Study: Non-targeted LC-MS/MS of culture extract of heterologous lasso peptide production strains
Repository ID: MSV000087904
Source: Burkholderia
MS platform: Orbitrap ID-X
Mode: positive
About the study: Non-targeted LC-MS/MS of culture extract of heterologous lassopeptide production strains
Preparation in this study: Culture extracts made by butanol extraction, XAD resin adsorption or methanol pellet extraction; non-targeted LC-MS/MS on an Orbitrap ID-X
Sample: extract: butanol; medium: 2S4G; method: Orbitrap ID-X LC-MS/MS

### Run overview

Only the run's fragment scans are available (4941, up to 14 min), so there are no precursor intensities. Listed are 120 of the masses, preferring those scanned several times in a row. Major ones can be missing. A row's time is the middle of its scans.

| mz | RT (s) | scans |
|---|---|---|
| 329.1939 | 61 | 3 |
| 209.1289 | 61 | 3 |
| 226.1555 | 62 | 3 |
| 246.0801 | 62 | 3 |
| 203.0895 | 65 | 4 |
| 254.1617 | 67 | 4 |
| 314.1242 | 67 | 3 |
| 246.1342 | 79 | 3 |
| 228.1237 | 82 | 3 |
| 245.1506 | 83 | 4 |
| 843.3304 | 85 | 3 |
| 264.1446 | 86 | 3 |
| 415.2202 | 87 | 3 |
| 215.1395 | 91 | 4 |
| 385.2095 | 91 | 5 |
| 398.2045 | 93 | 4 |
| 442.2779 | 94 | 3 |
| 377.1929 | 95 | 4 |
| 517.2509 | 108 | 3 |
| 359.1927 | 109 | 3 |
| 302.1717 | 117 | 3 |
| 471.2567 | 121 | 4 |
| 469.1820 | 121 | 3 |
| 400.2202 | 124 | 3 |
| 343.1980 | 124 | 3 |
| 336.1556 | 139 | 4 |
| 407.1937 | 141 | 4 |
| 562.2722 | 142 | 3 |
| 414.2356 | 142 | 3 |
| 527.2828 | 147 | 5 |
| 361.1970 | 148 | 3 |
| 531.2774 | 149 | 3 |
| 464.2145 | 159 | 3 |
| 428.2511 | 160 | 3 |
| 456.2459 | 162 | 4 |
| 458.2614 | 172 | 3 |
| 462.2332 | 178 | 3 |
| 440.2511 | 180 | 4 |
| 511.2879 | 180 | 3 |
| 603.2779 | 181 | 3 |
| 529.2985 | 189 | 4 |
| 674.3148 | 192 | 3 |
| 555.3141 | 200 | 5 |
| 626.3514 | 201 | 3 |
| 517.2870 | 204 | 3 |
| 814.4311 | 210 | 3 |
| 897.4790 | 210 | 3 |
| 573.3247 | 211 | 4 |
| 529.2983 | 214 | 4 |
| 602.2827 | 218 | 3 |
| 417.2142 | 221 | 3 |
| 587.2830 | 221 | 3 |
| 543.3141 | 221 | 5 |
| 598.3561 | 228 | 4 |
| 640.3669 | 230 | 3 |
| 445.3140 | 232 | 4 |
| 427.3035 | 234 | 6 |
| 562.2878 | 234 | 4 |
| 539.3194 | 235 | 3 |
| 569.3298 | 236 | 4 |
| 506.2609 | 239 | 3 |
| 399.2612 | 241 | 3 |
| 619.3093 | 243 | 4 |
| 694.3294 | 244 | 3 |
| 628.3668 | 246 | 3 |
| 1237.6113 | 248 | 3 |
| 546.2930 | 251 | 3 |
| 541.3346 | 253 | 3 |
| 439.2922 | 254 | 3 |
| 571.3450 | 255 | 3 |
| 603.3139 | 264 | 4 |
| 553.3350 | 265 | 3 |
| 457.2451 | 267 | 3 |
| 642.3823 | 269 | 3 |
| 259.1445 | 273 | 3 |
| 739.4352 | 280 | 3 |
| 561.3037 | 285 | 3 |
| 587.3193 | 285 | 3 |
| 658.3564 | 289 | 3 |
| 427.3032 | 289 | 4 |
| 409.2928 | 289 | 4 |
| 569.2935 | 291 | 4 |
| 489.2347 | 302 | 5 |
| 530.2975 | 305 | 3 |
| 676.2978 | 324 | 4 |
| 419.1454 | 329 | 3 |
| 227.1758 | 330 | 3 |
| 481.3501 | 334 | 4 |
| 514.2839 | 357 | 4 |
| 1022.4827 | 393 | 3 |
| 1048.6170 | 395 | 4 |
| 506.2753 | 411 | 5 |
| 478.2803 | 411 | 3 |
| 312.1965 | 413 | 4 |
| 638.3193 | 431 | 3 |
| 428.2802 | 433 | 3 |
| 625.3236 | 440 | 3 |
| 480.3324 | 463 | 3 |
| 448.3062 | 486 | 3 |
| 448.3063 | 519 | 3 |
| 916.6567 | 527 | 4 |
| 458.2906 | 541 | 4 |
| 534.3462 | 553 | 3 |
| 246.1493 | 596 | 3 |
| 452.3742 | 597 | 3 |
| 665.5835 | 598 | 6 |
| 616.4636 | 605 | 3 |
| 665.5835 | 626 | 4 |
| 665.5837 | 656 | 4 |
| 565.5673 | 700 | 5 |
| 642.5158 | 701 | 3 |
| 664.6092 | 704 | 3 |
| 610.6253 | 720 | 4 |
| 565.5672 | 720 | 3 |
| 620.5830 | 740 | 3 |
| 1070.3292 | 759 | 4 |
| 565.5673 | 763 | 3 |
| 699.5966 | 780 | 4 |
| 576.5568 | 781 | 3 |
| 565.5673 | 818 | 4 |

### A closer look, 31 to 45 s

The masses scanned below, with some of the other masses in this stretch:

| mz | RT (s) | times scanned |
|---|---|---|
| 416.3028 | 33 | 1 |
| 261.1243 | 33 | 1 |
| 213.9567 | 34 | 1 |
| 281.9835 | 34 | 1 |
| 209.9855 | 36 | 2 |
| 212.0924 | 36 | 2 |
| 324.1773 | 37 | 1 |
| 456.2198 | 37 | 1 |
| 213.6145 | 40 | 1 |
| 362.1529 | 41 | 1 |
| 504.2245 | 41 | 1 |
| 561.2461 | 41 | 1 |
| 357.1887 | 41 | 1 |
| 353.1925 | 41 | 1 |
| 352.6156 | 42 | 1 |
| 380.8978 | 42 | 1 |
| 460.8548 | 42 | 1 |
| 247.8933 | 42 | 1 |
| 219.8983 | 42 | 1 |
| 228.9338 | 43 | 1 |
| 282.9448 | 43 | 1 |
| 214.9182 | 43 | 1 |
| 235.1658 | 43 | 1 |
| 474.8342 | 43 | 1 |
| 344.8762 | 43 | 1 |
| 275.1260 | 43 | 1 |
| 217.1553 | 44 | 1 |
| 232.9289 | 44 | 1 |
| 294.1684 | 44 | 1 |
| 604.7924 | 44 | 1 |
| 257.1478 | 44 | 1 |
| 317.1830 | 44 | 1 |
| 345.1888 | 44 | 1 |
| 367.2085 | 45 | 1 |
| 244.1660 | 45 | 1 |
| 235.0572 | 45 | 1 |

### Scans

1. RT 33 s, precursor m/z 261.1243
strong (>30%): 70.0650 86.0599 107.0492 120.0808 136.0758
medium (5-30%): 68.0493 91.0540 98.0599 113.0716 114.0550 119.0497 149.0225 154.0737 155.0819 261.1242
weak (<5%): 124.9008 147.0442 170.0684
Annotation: C14H17N2O3+; most likely C14H16N2O3 as [M+H]+. No structure assigned. Likely class: Carboxylic acids and derivatives.
Peak formulas, by exact mass:
  68.0493 = C4H6N+
  70.0650 = C4H8N+
  86.0599 = C4H8NO+
  91.0540 = C7H7+
  98.0599 = C5H8NO+
  107.0492 = C7H7O+
  113.0716 = C5H9N2O+
  114.0550 = C5H8NO2+
  119.0497 = C8H7O+
  120.0808 = C8H10N+
  136.0758 = C8H10NO+
  147.0442 = C9H7O2+
  149.0225 = C8H5O3+
  155.0819 = C7H11N2O2+
  261.1242 = C14H17N2O3+ precursor

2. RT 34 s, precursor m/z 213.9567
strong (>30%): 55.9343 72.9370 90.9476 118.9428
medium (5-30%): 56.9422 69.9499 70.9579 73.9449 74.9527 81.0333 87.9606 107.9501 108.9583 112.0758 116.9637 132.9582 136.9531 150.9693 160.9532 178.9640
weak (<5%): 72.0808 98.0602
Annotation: Reads as inorganic or metal-containing ion.

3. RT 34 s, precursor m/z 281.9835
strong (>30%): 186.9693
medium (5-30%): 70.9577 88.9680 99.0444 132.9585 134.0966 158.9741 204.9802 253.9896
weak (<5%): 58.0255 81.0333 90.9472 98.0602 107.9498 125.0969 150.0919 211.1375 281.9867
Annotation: Reads as inorganic or metal-containing ion.

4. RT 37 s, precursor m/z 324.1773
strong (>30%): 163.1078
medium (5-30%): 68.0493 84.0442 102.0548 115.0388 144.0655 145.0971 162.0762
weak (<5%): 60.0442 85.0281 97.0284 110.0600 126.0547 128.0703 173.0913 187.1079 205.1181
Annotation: C12H26N3O7+; most likely C12H25N3O7 as [M+H]+. No structure assigned. Likely class: Organooxygen compounds.
Chance of each structure for C12H25N3O7 [M+H]+:
  4-O-(6-Amino-6-deoxy-glucopyranosyl)-2-deoxy-streptamine, NCC1OC(OC2C(N)CC(N)C(O)C2O)C(O)C(O)C1O, p=27%
  Paromamine, NC1CC(N)C(OC2OC(CO)C(O)C(O)C2N)C(O)C1O, p=21%
  Tobramycin, fragment AB or degraded, NC1CC(N)C(OC2OC(CO)C(O)C(N)C2O)C(O)C1O, p=10%
  other, p=42%
Peak formulas, by exact mass:
  68.0493 = C4H6N+
  84.0442 = C4H6NO+
  85.0281 = C4H5O2+
  102.0548 = C4H8NO2+
  110.0600 = C6H8NO+
  115.0388 = C5H7O3+
  144.0655 = C6H10NO3+
  145.0971 = C6H13N2O2+
  162.0762 = C6H12NO4+
  163.1078 = C6H15N2O3+
  205.1181 = C8H17N2O4+

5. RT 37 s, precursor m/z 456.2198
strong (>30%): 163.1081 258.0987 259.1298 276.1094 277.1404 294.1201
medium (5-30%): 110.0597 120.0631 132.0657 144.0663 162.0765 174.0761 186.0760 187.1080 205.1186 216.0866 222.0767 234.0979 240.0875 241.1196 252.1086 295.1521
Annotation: C17H34N3O11+; most likely C17H33N3O11 as [M+H]+. No structure assigned. Likely class: Organooxygen compounds.
Peak formulas, by exact mass:
  110.0597 = C6H8NO+
  132.0657 = C5H10NO3+
  144.0663 = C6H10NO3+
  162.0765 = C6H12NO4+
  163.1081 = C6H15N2O3+
  174.0761 = C7H12NO4+
  186.0760 = C8H12NO4+
  187.1080 = C8H15N2O3+
  205.1186 = C8H17N2O4+
  216.0866 = C9H14NO5+
  222.0767 = C11H12NO4+
  234.0979 = C9H16NO6+
  240.0875 = C11H14NO5+
  252.1086 = C9H18NO7+
  259.1298 = C11H19N2O5+
  277.1404 = C11H21N2O6+
  294.1201 = C14H18N2O5+•
  295.1521 = C14H21N3O4+•

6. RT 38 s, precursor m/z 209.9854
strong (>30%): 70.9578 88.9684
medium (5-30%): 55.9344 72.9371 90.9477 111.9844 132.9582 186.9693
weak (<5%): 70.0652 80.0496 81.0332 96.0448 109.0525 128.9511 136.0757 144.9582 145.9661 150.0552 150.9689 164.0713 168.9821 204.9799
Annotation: Reads as inorganic or metal-containing ion.

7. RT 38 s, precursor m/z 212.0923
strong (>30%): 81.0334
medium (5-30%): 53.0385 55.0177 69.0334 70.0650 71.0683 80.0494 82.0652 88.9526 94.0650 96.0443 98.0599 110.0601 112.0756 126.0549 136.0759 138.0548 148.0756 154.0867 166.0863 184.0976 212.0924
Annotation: The ion is C10H14NO4+.
Peak formulas, by exact mass:
  53.0385 = C4H5+
  55.0177 = C3H3O+
  69.0334 = C4H5O+
  70.0650 = C4H8N+
  80.0494 = C5H6N+
  81.0334 = C5H5O+
  82.0652 = C5H8N+
  94.0650 = C6H8N+
  96.0443 = C5H6NO+
  98.0599 = C5H8NO+
  110.0601 = C6H8NO+
  112.0756 = C6H10NO+
  126.0549 = C6H8NO2+ (loss of C4H6O2)
  136.0759 = C8H10NO+ (loss of C2H4O3)
  138.0548 = C7H8NO2+ (loss of C3H6O2)
  148.0756 = C9H10NO+ (loss of CH2O2 + H2O)
  154.0867 = C8H12NO2+ (loss of C2H2O2)
  166.0863 = C9H12NO2+ (loss of CH2O2)
  184.0976 = C9H14NO3+ (loss of CO)
  212.0924 = C10H14NO4+ precursor

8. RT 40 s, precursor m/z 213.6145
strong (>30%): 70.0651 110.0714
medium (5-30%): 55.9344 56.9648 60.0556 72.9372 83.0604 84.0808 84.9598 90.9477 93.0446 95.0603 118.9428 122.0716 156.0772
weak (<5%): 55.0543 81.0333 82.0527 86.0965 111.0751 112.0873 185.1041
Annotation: No confident match or formula.

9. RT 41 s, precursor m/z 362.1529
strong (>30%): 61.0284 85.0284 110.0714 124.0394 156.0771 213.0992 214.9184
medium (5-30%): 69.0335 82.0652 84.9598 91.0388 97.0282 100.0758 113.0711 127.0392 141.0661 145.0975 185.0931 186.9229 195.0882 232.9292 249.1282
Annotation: By mass alone: 156.0771 C6H10N3O2+, 145.0975 C6H13N2O2+, 141.0661 C6H9N2O2+, 127.0392 C6H7O3+, 124.0394 C6H6NO2+, 113.0711 C5H9N2O+, 110.0714 C5H8N3+, 100.0758 C5H10NO+, 97.0282 C5H5O2+, 91.0388 C3H7O3+, 85.0284 C4H5O2+, 82.0652 C5H8N+, 69.0335 C4H5O+, 61.0284 C2H5O2+. Possible markers: 110.0714 (histidine immonium).

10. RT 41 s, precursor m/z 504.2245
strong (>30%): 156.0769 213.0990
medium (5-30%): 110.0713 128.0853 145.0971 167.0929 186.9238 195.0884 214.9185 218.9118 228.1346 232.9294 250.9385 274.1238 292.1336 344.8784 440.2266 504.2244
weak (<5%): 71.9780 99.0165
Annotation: C19H34N7O7S+; most likely C19H33N7O7S as [M+H]+. No structure assigned. Likely class: Polypeptides.
Peak formulas, by exact mass:
  110.0713 = C5H8N3+
  145.0971 = C6H13N2O2+
  156.0769 = C6H10N3O2+
  167.0929 = C7H11N4O+
  195.0884 = C8H11N4O2+
  213.0990 = C8H13N4O3+
  228.1346 = C10H18N3O3+
  440.2266 = C18H30N7O6+ (loss of CH4OS)
  504.2244 = C19H34N7O7S+ precursor

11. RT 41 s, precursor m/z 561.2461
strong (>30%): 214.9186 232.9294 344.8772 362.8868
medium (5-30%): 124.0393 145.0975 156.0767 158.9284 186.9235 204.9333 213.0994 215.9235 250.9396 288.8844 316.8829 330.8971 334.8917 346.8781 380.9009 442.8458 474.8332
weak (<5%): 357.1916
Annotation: By mass alone: 156.0767 C6H10N3O2+, 145.0975 C6H13N2O2+, 124.0393 C6H6NO2+.

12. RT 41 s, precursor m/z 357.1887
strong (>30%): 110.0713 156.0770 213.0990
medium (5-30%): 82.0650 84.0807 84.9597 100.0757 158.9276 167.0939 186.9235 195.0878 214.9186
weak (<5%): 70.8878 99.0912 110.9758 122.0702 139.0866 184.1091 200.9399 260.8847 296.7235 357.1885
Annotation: C14H25N6O5+; most likely C14H24N6O5 as [M+H]+. No structure assigned.
Chance of each structure for C14H24N6O5 [M+H]+:
  NCC(O)CCC(N)C(=O)NCC(=O)NC(Cc1cnc[nH]1)C(=O)O (in silico), p=17%
  other, p=83%
Peak formulas, by exact mass:
  82.0650 = C5H8N+
  84.0807 = C5H10N+
  99.0912 = C5H11N2+
  100.0757 = C5H10NO+
  110.0713 = C5H8N3+
  139.0866 = C7H11N2O+
  156.0770 = C6H10N3O2+
  184.1091 = C8H14N3O2+
  195.0878 = C8H11N4O2+
  213.0990 = C8H13N4O3+
  357.1885 = C14H25N6O5+ precursor

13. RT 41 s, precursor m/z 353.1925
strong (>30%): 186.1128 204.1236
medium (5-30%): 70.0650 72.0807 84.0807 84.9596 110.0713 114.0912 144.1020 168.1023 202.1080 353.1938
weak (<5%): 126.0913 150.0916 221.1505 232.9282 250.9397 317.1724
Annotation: C14H29N2O8+; most likely C14H28N2O8 as [M+H]+. No structure assigned.
Peak formulas, by exact mass:
  70.0650 = C4H8N+
  72.0807 = C4H10N+
  84.0807 = C5H10N+
  114.0912 = C6H12NO+
  126.0913 = C7H12NO+
  144.1020 = C7H14NO2+
  168.1023 = C9H14NO2+
  186.1128 = C9H16NO3+
  202.1080 = C9H16NO4+
  204.1236 = C9H18NO4+
  353.1938 = C14H29N2O8+ precursor

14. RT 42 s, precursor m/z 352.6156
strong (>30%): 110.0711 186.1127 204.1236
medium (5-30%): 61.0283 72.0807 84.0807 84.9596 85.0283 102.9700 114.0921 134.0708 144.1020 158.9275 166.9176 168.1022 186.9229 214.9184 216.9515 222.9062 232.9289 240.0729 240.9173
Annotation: By mass alone: 144.1020 C7H14NO2+, 134.0708 C7H8N3+, 110.0711 C5H8N3+, 85.0283 C4H5O2+, 84.0807 C5H10N+, 72.0807 C4H10N+, 61.0283 C2H5O2+. Possible markers: 110.0711 (histidine immonium), 84.0807 (lysine or pipecolate immonium).

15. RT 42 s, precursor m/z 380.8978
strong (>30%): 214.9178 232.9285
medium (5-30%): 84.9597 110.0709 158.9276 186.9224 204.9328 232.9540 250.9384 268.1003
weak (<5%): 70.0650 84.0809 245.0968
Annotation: Reads as inorganic or metal-containing ion.

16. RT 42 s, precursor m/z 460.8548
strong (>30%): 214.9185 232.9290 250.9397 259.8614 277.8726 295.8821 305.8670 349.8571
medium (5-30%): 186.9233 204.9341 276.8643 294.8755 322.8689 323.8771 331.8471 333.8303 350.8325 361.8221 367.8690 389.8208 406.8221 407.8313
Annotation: Reads as inorganic or metal-containing ion.

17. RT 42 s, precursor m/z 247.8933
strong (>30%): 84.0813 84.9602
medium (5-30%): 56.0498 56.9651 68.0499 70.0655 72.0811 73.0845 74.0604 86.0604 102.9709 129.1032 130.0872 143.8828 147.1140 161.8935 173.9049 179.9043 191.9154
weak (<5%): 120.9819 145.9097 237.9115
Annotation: Not annotated.

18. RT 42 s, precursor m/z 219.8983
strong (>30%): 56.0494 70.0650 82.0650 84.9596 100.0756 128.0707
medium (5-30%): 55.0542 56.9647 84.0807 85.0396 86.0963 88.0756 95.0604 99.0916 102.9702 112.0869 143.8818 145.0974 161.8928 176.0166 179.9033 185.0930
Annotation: Reads as inorganic or metal-containing ion. A better scan would help confirm this.

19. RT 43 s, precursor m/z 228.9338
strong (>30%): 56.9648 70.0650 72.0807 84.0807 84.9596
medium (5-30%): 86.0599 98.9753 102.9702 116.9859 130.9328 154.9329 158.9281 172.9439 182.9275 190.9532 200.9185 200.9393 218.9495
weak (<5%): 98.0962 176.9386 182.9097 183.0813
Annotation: Precursor loses CO to 200.9393, C2H2O3 to 154.9329.

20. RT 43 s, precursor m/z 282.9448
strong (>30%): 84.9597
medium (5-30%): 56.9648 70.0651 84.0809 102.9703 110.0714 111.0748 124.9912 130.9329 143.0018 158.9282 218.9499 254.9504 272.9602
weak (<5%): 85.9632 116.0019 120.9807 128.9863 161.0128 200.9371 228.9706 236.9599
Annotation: Reads as inorganic or metal-containing ion.

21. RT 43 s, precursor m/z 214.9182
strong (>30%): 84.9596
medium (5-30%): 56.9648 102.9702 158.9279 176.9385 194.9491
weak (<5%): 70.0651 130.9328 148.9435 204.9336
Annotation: Reads as inorganic or metal-containing ion.

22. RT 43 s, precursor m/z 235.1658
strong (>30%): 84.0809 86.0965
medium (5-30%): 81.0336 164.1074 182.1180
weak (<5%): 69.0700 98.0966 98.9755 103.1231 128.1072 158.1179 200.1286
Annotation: C10H23N2O4+; most likely C10H22N2O4 as [M+H]+. No structure assigned. Likely class: Organooxygen compounds.
Chance of each structure for C10H22N2O4 [M+H]+:
  1-(5-aminopentylamino)-3,4,5-trihydroxypentan-2-one, NCCCCCNCC(=O)C(O)C(O)CO, p=39%
  NCCCCCNCC1OC(O)C(O)C1O (in silico), p=3%
  other, p=58%
Peak formulas, by exact mass:
  81.0336 = C5H5O+
  84.0809 = C5H10N+
  86.0965 = C5H12N+
  98.0966 = C6H12N+
  164.1074 = C10H14NO+
  182.1180 = C10H16NO2+ (loss of 2 H2O + NH3)

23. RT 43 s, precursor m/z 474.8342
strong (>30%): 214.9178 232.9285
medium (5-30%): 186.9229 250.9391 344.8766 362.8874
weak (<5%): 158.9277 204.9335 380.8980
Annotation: Reads as inorganic or metal-containing ion.

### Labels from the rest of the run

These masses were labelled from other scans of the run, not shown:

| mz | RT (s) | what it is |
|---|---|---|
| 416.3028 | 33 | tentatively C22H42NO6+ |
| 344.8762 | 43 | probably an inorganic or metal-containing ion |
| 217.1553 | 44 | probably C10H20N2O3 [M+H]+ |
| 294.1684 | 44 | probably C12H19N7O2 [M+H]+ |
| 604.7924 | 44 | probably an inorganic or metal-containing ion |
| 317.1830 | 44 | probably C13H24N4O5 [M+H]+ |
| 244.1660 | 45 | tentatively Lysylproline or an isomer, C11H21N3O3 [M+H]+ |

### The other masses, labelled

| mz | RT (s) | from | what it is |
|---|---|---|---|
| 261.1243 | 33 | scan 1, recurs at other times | probably C14H16N2O3 [M+H]+ (perhaps background, or a peak's tail) |
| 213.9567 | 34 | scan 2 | probably an inorganic or metal-containing ion |
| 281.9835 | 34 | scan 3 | probably an inorganic or metal-containing ion |
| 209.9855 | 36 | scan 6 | probably an inorganic or metal-containing ion |
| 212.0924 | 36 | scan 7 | C10H14NO4+ |
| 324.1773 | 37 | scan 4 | probably C12H25N3O7 [M+H]+ |
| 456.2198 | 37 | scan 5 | probably C17H33N3O11 [M+H]+ |
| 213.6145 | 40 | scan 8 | unlabelled |
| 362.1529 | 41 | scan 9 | unlabelled |
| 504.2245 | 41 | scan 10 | probably C19H33N7O7S [M+H]+ |
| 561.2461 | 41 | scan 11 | unlabelled |
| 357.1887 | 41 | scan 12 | probably C14H24N6O5 [M+H]+ |
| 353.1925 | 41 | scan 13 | probably C14H28N2O8 [M+H]+ |
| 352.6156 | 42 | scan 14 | unlabelled |
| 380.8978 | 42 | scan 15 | probably an inorganic or metal-containing ion |
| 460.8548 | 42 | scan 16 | probably an inorganic or metal-containing ion |
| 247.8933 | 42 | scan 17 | unlabelled |
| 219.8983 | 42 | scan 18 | probably an inorganic or metal-containing ion |
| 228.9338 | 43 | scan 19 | unlabelled |
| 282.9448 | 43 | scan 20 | probably an inorganic or metal-containing ion |
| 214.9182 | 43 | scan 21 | probably an inorganic or metal-containing ion |
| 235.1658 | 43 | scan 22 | probably C10H22N2O4 [M+H]+ |
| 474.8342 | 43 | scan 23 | probably an inorganic or metal-containing ion |
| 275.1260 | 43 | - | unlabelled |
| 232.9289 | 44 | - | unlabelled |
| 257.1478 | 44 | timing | probably [M+Na]+ of the molecule that gives 235.1658 (C10H22N2O4) |
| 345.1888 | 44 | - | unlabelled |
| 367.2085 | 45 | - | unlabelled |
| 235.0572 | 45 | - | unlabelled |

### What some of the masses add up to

- At 43 s, 2 masses probably come from one molecule, C10H22N2O4: 235.1658 [M+H]+ and 257.1478 [M+Na]+.